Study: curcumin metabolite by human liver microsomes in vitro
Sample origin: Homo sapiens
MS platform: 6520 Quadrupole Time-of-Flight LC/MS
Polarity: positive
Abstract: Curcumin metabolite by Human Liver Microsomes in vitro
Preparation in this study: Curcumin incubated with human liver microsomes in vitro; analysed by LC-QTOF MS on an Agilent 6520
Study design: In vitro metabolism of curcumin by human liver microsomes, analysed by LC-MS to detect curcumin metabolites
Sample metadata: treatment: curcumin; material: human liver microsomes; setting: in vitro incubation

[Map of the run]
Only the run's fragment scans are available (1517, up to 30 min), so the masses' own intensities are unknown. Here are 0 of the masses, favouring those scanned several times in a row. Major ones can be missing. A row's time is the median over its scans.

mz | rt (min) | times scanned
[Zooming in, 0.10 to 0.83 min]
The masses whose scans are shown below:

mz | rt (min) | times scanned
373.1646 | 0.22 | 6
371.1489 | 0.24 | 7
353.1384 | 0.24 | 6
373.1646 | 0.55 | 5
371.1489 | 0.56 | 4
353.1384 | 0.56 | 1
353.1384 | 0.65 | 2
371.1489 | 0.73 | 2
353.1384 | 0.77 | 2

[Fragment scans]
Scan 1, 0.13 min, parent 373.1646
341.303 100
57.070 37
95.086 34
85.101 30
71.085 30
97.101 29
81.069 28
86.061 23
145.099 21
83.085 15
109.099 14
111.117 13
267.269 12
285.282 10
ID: Fragments with one fitting formula: 111.117 C8H15+, 97.101 C7H13+, 95.086 C7H11+, 85.101 C6H13+, 83.085 C6H11+, 71.085 C5H11+, 57.070 C4H9+. Formula: undetermined. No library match.

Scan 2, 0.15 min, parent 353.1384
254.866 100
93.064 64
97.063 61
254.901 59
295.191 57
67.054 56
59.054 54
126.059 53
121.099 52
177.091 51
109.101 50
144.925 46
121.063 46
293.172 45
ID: Fragments with one fitting formula: 109.101 C8H13+, 67.054 C5H7+. Formula: undetermined. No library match.

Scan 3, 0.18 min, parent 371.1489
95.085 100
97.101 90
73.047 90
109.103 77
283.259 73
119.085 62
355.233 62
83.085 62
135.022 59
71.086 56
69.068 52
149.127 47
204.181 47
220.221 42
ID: Best ion formula, uncertain: C21H23O6+. Some main peaks are unassigned, so the spectrum may be mixed.

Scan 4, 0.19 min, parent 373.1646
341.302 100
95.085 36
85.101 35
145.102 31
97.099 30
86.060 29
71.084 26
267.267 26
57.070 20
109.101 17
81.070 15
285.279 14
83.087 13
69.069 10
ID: Best ion formula, uncertain: C19H26NaO6+. This spectrum alone may not be enough to confirm it. Some main peaks are unassigned, so the spectrum may be mixed.

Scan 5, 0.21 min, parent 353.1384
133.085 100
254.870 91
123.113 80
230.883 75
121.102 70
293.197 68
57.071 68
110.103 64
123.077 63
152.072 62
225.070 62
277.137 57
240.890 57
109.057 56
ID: Best ion formula, uncertain: C21H21O5+.

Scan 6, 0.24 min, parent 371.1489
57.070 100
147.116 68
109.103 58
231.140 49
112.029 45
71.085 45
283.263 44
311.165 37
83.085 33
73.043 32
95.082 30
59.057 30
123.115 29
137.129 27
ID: Best ion formula, uncertain: C21H23O6+. Some main peaks are unassigned, so the spectrum may be mixed.

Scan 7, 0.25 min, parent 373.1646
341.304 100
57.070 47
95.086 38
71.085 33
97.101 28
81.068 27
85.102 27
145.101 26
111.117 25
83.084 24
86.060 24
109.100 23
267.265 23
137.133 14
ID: Fragments with one fitting formula: 145.101 C11H13+, 137.133 C10H17+, 111.117 C8H15+, 97.101 C7H13+, 95.086 C7H11+, 86.060 C4H8NO+, 85.102 C6H13+, 71.085 C5H11+, 57.070 C4H9+. Formula: undetermined. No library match.

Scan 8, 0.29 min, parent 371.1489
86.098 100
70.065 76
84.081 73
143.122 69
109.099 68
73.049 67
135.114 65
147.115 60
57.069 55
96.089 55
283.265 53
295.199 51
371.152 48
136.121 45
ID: Fragments with one fitting formula: 84.081 C5H10N+, 70.065 C4H8N+, 57.069 C4H9+. Possible markers: 84.081 (lysine or pipecolate immonium), 70.065 (proline immonium). Formula: undetermined. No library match.

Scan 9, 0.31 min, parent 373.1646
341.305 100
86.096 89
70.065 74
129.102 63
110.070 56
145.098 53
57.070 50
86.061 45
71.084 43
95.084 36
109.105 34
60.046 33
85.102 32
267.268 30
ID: Fragments with one fitting formula: 95.084 C7H11+, 86.096 C5H12N+, 85.102 C6H13+, 70.065 C4H8N+, 57.070 C4H9+. Possible markers: 86.096 (leucine or isoleucine immonium), 70.065 (proline immonium). Formula: undetermined. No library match.

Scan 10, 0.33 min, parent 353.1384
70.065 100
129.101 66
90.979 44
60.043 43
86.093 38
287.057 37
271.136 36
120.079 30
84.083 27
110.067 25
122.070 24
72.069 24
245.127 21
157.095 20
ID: Fragments with one fitting formula: 70.065 C4H8N+. Possible markers: 70.065 (proline immonium). Formula: undetermined. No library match.

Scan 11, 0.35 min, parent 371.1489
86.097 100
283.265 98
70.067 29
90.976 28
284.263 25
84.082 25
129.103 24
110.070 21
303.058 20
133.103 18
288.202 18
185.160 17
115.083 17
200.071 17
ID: Fragments with one fitting formula: 110.070 C5H8N3+, 84.082 C5H10N+. Possible markers: 110.070 (histidine immonium), 84.082 (lysine or pipecolate immonium). Formula: undetermined. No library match.

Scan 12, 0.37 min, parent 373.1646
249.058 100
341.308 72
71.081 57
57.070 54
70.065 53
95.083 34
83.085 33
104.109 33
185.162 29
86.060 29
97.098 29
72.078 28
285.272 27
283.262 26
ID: Fragments with one fitting formula: 86.060 C4H8NO+, 83.085 C6H11+, 70.065 C4H8N+, 57.070 C4H9+. Possible markers: 70.065 (proline immonium). Formula: undetermined. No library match.

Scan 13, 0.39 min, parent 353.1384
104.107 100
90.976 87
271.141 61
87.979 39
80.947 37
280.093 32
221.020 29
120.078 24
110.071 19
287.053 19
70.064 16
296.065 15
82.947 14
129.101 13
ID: Fragments with one fitting formula: 104.107 C5H14NO+. Possible markers: 104.107 (choline). Formula: undetermined. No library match.

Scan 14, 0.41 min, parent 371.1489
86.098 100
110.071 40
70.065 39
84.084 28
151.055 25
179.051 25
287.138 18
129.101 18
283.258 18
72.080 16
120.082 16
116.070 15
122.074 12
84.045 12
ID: Fragments with one fitting formula: 116.070 C5H10NO2+, 72.080 C4H10N+, 70.065 C4H8N+. Possible markers: 70.065 (proline immonium). Formula: undetermined. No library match.

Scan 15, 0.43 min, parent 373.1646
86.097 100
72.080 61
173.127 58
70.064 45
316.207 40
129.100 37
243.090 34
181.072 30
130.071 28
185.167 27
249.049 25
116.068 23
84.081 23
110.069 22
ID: Fragments with one fitting formula: 86.097 C5H12N+, 84.081 C5H10N+, 72.080 C4H10N+, 70.064 C4H8N+. Possible markers: 86.097 (leucine or isoleucine immonium), 84.081 (lysine or pipecolate immonium), 70.064 (proline immonium). Formula: undetermined. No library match.

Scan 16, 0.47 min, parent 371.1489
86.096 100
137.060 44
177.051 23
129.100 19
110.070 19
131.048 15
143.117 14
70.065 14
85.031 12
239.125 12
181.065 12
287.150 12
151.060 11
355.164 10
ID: Fragments with one fitting formula: 86.096 C5H12N+, 70.065 C4H8N+. Possible markers: 86.096 (leucine or isoleucine immonium). Formula: undetermined. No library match.

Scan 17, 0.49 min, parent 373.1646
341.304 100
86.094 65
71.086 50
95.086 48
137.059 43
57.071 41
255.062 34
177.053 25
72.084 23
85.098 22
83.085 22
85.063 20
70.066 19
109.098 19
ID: Fragments with one fitting formula: 95.086 C7H11+, 83.085 C6H11+, 71.086 C5H11+, 70.066 C4H8N+, 57.071 C4H9+. Possible markers: 70.066 (proline immonium). Formula: undetermined. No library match.

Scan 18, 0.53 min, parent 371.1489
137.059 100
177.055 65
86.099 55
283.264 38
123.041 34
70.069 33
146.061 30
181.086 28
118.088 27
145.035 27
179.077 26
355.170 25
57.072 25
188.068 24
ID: Best ion formula, uncertain: C21H23O6+. Some main peaks are unassigned, so the spectrum may be mixed.

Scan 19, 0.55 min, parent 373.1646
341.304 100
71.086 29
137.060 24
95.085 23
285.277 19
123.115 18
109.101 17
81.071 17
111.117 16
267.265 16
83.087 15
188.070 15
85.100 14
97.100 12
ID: Fragments with one fitting formula: 137.060 C8H9O2+, 111.117 C8H15+, 109.101 C8H13+, 95.085 C7H11+, 85.100 C6H13+, 81.071 C6H9+, 71.086 C5H11+. Formula: undetermined. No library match.

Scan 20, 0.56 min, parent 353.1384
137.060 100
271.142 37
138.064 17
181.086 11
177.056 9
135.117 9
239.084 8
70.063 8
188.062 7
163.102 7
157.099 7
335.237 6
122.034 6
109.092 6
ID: C21H21O5+; most likely C21H20O5 as [M+H]+. No structure assigned.
Possible structures for C21H20O5 [M+H]+ (probability): COc1cc(C=C2CCC(=Cc3ccc(O)c(OC)c3)C2=O)ccc1O (0.20) | none of these (0.80)
Fragment ions: 137.060 C8H9O2+ | 181.086 C10H13O3+ | 239.084 C19H11+

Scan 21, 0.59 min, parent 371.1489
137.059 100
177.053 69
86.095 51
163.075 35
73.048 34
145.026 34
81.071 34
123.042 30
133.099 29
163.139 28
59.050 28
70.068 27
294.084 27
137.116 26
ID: Fragments with one fitting formula: 86.095 C5H12N+. Possible markers: 86.095 (leucine or isoleucine immonium). Formula: undetermined. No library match.

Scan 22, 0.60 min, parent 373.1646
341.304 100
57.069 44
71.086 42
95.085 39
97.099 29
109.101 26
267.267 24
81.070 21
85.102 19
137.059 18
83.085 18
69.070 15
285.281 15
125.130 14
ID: C21H25O6+; most likely C21H24O6 as [M+H]+. No structure assigned. A better scan would help confirm this.
Fragment ions: 57.069 C4H9+ | 69.070 C5H9+ | 71.086 C5H11+ | 81.070 C6H9+ | 83.085 C6H11+ | 85.102 C6H13+ | 95.085 C7H11+ | 109.101 C8H13+ | 137.059 C8H9O2+

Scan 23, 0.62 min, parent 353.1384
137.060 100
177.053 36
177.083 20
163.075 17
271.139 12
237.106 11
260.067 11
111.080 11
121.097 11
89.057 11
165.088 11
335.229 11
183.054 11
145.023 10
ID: C21H21O5+; most likely C21H20O5 as [M+H]+. No structure assigned.

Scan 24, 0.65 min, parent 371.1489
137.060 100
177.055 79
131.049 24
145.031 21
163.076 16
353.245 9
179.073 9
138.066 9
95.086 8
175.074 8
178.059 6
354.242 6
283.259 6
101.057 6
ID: The ion is C21H23O6+.
Fragment ions: 95.086 C7H11+ | 131.049 C9H7O+ | 137.060 C8H9O2+ | 175.074 C11H11O2+ | 177.055 C10H9O3+

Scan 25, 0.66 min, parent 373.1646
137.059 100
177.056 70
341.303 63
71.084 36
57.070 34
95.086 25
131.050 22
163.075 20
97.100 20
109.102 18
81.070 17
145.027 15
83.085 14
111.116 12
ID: C21H25O6+; most likely C21H24O6 as [M+H]+. No structure assigned.
Fragment ions: 57.070 C4H9+ | 81.070 C6H9+ | 83.085 C6H11+ | 97.100 C7H13+ | 109.102 C8H13+ | 111.116 C8H15+ | 137.059 C8H9O2+ | 163.075 C10H11O2+

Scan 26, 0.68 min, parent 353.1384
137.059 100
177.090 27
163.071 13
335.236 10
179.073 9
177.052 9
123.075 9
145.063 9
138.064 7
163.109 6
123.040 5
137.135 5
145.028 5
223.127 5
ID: C21H21O5+; most likely C21H20O5 as [M+H]+. No structure assigned.
Possible structures for C21H20O5 [M+H]+ (probability): COc1cc(C=C2CCC(=Cc3ccc(O)c(OC)c3)C2=O)ccc1O (0.09) | Lespeflorin G12, COc1ccc2c(c1)OCC1c3cc(O)c4c(c3OC21)C=CC(C)(C)O4 (0.04) | none of these (0.87)
Fragment ions: 137.059 C8H9O2+ | 145.028 C9H5O2+ | 177.090 C11H13O2+

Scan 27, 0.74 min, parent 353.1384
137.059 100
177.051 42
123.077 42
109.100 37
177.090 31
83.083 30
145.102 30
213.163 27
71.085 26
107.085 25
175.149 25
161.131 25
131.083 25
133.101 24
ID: Best ion formula, uncertain: C21H21O5+.

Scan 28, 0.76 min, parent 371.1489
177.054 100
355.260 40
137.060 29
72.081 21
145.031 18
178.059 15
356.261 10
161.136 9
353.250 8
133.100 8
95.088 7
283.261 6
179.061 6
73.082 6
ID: Best ion formula, uncertain: C21H23O6+.
Fragment ions: 133.100 C10H13+ | 137.060 C8H9O2+ | 177.054 C10H9O3+

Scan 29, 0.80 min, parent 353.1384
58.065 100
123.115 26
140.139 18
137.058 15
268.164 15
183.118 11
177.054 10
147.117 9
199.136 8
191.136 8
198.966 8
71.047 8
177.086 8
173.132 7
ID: Best ion formula, uncertain: C21H21O5+. A better scan would help confirm this. Some main peaks are unassigned, so the spectrum may be mixed.

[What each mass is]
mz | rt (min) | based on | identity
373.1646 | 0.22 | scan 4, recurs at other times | tentatively C19H26NaO6+ (the spectrum may be mixed) (perhaps background, or a peak's tail)
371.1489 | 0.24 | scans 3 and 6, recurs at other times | tentatively C21H23O6+ (the spectrum may be mixed) (perhaps background, or a peak's tail)
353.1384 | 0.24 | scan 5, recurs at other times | tentatively C21H21O5+ (perhaps background, or a peak's tail)
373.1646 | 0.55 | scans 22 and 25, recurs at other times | probably C21H24O6 [M+H]+ (perhaps background, or a peak's tail)
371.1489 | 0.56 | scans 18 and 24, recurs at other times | tentatively C21H23O6+ (the spectrum may be mixed) (perhaps background, or a peak's tail)
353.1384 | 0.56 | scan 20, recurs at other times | probably C21H20O5 [M+H]+ (perhaps background, or a peak's tail)
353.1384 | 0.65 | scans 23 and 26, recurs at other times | probably C21H20O5 [M+H]+ (perhaps background, or a peak's tail)
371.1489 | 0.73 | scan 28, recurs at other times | tentatively C21H23O6+ (perhaps background, or a peak's tail)
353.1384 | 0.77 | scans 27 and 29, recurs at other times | tentatively C21H21O5+ (perhaps background, or a peak's tail)